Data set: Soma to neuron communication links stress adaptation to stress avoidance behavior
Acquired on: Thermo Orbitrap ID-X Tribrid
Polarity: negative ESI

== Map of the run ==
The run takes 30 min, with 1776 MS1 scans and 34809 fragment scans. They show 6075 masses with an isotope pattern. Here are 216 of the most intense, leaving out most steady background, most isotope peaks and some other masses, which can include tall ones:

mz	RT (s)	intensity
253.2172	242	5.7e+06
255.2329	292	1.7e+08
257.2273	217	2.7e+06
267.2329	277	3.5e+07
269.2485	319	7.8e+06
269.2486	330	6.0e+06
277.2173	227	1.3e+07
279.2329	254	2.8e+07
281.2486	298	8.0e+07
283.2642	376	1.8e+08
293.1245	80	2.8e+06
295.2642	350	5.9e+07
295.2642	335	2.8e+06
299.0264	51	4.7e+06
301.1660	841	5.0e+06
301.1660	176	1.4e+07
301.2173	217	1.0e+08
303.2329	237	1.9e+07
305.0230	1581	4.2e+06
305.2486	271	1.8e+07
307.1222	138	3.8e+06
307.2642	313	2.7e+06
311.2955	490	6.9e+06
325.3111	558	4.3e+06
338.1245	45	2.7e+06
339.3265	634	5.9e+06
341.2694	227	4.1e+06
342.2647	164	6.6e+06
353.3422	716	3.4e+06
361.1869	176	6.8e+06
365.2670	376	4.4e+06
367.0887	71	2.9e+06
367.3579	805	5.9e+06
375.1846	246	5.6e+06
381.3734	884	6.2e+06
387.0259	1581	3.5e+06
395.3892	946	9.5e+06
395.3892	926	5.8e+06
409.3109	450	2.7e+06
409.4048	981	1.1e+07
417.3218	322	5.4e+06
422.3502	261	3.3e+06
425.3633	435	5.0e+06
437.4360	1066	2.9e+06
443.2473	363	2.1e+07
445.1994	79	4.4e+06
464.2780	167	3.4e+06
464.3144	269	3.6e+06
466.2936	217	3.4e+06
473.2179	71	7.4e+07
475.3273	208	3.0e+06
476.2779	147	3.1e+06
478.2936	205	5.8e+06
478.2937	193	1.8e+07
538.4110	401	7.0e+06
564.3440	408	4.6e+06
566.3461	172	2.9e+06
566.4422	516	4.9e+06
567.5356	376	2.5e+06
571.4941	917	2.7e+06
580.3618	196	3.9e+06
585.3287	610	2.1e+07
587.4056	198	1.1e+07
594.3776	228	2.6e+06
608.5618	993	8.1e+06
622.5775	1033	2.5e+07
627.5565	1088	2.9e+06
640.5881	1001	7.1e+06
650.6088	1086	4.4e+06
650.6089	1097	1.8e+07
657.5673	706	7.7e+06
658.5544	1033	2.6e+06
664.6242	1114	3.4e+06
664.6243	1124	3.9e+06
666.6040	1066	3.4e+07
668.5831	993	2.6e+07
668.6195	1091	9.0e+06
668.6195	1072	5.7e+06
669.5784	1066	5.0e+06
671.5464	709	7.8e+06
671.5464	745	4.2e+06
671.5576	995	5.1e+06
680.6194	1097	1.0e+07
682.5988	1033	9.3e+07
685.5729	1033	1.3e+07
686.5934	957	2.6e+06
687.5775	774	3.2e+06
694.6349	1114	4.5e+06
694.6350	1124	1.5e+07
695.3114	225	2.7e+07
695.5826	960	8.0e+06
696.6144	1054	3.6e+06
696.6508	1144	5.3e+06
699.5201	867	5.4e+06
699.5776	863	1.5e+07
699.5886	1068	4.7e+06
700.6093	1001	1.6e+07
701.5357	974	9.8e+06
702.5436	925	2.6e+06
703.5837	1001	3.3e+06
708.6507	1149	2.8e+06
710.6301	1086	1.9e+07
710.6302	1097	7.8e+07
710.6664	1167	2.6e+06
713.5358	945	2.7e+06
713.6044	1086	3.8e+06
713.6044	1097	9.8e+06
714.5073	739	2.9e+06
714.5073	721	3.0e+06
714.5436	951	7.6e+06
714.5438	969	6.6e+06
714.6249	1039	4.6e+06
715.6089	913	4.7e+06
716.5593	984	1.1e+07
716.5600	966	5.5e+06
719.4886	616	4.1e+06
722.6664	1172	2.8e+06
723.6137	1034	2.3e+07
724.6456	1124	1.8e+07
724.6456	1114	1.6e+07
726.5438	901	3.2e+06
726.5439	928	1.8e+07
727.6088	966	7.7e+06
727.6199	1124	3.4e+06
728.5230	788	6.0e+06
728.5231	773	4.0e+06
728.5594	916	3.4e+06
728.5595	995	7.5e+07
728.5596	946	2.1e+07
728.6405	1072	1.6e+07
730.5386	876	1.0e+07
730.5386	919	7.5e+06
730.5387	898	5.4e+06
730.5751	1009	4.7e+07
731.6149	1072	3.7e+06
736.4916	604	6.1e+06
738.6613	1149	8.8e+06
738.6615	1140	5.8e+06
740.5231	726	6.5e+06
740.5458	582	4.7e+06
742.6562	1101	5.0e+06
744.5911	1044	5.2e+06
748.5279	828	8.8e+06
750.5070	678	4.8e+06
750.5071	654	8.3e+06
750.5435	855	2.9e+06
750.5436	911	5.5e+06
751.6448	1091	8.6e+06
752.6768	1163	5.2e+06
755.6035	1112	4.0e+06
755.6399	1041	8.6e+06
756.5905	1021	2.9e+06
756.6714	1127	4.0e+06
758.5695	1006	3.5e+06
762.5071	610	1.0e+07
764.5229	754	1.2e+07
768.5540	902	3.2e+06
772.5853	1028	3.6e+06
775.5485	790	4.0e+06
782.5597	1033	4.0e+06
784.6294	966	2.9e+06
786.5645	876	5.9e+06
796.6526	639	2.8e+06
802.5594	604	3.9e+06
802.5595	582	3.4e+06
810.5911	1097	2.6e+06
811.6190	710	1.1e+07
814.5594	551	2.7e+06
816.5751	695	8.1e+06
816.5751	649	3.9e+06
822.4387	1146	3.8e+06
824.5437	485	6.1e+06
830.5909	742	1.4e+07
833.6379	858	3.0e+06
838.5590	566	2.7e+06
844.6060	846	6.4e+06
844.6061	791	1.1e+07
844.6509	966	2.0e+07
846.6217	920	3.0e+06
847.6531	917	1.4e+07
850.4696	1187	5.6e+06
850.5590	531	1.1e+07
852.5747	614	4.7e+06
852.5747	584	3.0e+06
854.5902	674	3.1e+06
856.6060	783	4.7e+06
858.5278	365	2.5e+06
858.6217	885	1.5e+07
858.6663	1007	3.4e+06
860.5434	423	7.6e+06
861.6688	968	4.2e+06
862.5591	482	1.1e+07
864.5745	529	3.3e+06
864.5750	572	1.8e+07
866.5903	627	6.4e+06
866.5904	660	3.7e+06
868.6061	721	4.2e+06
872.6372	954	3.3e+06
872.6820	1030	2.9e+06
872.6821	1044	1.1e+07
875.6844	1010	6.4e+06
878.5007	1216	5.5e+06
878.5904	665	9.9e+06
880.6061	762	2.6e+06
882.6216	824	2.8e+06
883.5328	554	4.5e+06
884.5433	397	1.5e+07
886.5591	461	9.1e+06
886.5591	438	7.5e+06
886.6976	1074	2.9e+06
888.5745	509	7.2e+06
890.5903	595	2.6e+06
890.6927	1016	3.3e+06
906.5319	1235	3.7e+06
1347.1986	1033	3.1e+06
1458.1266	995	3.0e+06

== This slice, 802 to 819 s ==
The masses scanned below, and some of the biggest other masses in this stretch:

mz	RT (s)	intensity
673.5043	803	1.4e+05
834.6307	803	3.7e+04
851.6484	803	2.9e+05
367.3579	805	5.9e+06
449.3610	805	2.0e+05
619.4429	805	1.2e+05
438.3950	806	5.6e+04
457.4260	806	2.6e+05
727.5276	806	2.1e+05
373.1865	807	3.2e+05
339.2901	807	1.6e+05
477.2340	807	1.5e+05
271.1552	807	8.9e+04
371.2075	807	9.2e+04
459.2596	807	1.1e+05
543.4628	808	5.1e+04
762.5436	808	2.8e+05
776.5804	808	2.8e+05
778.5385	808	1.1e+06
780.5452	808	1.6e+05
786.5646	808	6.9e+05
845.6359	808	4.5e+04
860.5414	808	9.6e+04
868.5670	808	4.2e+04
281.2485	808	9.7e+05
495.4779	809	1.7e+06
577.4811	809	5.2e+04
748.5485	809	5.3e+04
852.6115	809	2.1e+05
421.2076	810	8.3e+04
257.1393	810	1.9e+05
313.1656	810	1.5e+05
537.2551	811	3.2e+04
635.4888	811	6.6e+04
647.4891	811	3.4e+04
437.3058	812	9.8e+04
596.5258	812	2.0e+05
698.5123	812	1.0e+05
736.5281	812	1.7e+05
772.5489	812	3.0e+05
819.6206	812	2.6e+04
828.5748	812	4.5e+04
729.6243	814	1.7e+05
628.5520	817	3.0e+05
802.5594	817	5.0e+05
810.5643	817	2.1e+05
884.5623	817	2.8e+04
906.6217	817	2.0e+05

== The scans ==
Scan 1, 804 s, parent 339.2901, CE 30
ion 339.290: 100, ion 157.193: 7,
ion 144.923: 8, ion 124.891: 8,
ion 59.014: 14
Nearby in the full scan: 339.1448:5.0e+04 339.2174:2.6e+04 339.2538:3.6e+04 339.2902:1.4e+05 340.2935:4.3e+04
Ion formula probably C21H39O3-. The spectrum may be mixed.

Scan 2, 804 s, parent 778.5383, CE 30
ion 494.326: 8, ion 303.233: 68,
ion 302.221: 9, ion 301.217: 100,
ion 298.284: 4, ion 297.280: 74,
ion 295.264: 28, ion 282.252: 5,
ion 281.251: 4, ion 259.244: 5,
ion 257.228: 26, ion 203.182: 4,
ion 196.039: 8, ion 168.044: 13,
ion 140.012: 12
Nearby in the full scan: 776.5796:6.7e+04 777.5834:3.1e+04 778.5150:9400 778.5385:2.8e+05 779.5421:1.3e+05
Fragments are those of a phosphatidylethanolamine. Mass fits PE 39:5, C44H78NO8P, as [M-H]-. Only the total of carbons and double bonds is known.
Peaks:
494.326 C24H49NO7P-
303.233 C20H31O2-
301.217 C20H29O2-
297.280 C19H37O2-
295.264 C19H35O2-
257.228 C19H29-
196.039 C5H11NO5P-
168.044 C4H11NO4P-
140.012 C2H7NO4P-

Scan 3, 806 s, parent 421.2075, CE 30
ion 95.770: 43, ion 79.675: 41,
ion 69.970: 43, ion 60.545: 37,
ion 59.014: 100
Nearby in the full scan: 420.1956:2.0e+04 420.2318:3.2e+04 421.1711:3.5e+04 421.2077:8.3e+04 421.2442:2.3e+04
Ion formula probably C19H33O10-. This scan alone may not settle the call. Some main peaks are unassigned, so the spectrum may be mixed.

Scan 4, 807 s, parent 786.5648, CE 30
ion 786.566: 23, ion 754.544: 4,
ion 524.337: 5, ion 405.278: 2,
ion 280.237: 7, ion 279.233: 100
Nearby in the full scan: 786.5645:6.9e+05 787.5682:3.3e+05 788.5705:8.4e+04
Ion C43H81NO9P-, likely [M-H]- of C43H82NO9P; structure open. Class: Glycerophospholipids.
Peaks:
786.566 C43H81NO9P- (precursor)
524.337 C25H51NO8P-
279.233 C18H31O2-

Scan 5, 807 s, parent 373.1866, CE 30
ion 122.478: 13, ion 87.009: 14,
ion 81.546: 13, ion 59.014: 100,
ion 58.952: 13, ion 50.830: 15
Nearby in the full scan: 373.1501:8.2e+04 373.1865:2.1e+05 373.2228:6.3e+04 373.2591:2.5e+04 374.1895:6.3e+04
Ion formula C18H29O8-; adduct and structure open.
Peaks:
87.009 C3H3O3-
59.014 C2H3O2-

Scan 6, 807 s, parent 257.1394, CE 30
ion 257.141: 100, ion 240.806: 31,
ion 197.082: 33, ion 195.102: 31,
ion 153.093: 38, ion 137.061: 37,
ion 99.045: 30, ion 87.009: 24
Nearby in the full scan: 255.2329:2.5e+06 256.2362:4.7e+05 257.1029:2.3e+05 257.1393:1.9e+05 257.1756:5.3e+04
Ion formula probably C13H21O5-. The spectrum may be mixed.
Peaks:
257.141 C13H21O5- (precursor)
197.082 C10H13O4- loss of C3H8O
195.102 C11H15O3- loss of C2H6O2
153.093 C9H13O2- loss of C4H8O3
137.061 C8H9O2- loss of C5H12O3
99.045 C5H7O2- loss of C8H14O3
87.009 C3H3O3- loss of C10H18O2

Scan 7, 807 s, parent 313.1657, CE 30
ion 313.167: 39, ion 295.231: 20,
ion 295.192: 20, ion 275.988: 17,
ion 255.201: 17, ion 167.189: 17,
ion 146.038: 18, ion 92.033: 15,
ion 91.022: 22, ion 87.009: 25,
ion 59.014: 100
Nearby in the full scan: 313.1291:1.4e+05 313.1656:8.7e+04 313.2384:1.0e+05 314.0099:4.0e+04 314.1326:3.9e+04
Ion formula probably C16H25O6-. This scan alone may not settle the call. The spectrum may be mixed.
Peaks:
313.167 C16H25O6- (precursor)
146.038 C9H6O2-•
87.009 C3H3O3-
59.014 C2H3O2-

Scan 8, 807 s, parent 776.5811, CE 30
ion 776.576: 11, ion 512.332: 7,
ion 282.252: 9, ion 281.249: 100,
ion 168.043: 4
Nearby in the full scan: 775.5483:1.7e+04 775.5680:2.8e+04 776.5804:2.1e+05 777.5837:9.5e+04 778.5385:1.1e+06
Ion C42H83NO9P-, likely [M-H]- of C42H84NO9P; structure open. Class: Glycerophospholipids.
Peaks:
776.576 C42H83NO9P- (precursor)
281.249 C18H33O2-

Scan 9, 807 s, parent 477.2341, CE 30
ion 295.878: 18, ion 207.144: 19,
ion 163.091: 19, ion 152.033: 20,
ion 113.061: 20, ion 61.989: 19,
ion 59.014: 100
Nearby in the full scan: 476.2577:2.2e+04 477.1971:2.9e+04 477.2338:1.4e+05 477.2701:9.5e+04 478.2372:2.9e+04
Ion formula probably C22H37O11-. This scan alone may not settle the call. The spectrum may be mixed.
Peaks:
113.061 C6H9O2-
59.014 C2H3O2-

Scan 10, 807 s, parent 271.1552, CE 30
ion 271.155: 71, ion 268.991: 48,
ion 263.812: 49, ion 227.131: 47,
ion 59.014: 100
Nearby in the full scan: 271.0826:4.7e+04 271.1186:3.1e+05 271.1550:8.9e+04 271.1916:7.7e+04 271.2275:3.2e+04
Ion formula probably C14H23O5-. This scan alone may not settle the call. The spectrum may be mixed.

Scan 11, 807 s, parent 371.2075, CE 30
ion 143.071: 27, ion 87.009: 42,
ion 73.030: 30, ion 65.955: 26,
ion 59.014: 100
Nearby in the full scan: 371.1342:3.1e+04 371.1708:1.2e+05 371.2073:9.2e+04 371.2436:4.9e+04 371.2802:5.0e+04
Ion formula probably C19H31O7-. The spectrum may be mixed.
Peaks:
143.071 C7H11O3-
87.009 C3H3O3-
73.030 C3H5O2-
59.014 C2H3O2-

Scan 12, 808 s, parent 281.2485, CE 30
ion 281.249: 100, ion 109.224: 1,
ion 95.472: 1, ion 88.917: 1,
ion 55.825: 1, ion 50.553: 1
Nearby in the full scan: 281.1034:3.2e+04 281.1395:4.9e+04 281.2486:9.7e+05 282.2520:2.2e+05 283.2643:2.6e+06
Ion formula probably C18H33O2-. This scan alone may not settle the call.

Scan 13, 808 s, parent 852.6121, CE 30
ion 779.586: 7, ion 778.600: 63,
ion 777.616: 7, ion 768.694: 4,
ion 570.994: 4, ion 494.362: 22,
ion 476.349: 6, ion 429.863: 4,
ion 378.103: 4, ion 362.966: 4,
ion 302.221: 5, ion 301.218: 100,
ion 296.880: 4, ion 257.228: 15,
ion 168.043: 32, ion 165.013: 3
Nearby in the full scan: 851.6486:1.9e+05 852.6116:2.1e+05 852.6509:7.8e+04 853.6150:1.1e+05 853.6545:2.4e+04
Ion formula probably C48H87NO9P-.
Peaks:
777.616 C47H86O6P- loss of CHNO3
494.362 C25H53NO6P-
301.218 C20H29O2-
257.228 C19H29-
168.043 C4H11NO4P-

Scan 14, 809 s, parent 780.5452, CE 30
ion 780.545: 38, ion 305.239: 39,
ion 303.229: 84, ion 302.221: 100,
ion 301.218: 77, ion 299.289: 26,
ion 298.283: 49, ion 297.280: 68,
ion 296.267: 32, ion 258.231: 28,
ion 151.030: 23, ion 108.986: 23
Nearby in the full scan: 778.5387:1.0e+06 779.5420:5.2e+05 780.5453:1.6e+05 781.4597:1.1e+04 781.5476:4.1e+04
Ion formula probably C44H77NO8P-. The selected precursor is its M+2 isotope peak.

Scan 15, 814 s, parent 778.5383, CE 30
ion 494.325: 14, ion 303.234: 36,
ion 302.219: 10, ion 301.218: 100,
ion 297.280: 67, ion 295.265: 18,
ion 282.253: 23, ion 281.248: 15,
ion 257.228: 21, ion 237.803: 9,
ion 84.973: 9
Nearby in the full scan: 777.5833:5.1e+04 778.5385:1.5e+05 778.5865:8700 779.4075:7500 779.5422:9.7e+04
Ion C44H77NO8P-, likely [M-H]- of C44H78NO8P; structure open. Class: Glycerophospholipids.
Peaks:
494.325 C24H49NO7P-
301.218 C20H29O2-
297.280 C19H37O2-
295.265 C19H35O2-
281.248 C18H33O2-
257.228 C19H29-

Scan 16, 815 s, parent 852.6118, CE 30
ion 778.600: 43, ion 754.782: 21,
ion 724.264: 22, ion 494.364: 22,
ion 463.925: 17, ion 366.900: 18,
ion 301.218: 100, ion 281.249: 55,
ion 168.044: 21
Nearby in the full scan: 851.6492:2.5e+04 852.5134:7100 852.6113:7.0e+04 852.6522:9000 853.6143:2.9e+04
Tentatively the lipid PC 40:4;O (C48H88NO9P, [M-H]-).
Peaks:
301.218 C20H29O2-
281.249 C18H33O2-
168.044 C4H11NO4P-

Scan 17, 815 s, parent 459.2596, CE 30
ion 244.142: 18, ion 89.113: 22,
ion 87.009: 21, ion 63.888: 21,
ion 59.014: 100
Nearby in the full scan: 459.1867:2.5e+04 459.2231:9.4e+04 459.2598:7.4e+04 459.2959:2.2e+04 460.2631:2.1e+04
Ion formula probably C23H39O9-. This scan alone may not settle the call. The spectrum may be mixed.
Peaks:
87.009 C3H3O3-
59.014 C2H3O2-

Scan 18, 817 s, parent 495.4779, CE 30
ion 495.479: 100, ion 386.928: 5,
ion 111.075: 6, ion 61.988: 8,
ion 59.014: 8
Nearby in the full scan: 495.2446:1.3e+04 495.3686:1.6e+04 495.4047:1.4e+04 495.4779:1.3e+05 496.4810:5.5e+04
Ion formula probably C32H63O3-. This scan alone may not settle the call.

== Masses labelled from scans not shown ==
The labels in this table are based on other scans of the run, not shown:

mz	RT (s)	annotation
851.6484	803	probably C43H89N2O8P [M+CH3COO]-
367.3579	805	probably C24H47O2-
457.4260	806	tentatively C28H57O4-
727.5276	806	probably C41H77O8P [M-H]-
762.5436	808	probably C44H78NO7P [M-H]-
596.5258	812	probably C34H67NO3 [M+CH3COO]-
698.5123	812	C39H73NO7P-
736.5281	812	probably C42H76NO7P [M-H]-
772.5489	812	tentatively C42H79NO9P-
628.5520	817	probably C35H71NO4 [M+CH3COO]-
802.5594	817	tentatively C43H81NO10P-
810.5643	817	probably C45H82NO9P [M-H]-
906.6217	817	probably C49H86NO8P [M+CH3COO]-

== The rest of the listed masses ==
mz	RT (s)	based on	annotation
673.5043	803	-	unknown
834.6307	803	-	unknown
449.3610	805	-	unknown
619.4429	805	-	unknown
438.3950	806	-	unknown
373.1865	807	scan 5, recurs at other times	C18H29O8- (perhaps background, or a peak's tail)
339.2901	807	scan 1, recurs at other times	tentatively C21H39O3- (the spectrum may be mixed) (perhaps background, or a peak's tail)
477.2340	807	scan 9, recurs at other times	tentatively C22H37O11- (the spectrum may be mixed) (perhaps background, or a peak's tail)
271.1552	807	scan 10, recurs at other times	tentatively C14H23O5- (the spectrum may be mixed) (perhaps background, or a peak's tail)
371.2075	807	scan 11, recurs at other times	tentatively C19H31O7- (the spectrum may be mixed) (perhaps background, or a peak's tail)
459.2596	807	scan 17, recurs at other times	tentatively C23H39O9- (the spectrum may be mixed) (perhaps background, or a peak's tail)
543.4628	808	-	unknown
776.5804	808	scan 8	probably C42H84NO9P [M-H]-
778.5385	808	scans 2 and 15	PE 39:5, C44H78NO8P [M-H]-
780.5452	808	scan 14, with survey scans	probably an isotope peak of 778.5385
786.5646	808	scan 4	probably C43H82NO9P [M-H]-
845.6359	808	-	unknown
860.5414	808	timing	probably [M-H+CH3COONa]- of the molecule that gives 778.5385 (PE 39:5)
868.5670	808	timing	probably [M-H+CH3COONa]- of the molecule that gives 786.5646 (C43H82NO9P)
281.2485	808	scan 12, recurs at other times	tentatively C18H33O2- (perhaps background, or a peak's tail)
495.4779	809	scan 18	tentatively C32H63O3-
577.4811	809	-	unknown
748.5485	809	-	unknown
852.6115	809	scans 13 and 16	tentatively PC 40:4;O, C48H88NO9P [M-H]-
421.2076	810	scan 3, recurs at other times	tentatively C19H33O10- (the spectrum may be mixed) (perhaps background, or a peak's tail)
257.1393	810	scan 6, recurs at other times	tentatively C13H21O5- (the spectrum may be mixed) (perhaps background, or a peak's tail)
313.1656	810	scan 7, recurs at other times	tentatively C16H25O6- (the spectrum may be mixed) (perhaps background, or a peak's tail)
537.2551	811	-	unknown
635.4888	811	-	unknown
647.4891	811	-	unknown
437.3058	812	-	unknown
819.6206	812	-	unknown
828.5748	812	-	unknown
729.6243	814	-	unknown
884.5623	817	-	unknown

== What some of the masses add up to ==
- At 808 s, 2 masses probably come from one molecule, PE 39:5 (C44H78NO8P): 778.5385 [M-H]- and 860.5414 [M-H+CH3COONa]-.
- At 808 s, 2 masses probably come from one molecule, C43H82NO9P: 786.5646 [M-H]- and 868.5670 [M-H+CH3COONa]-.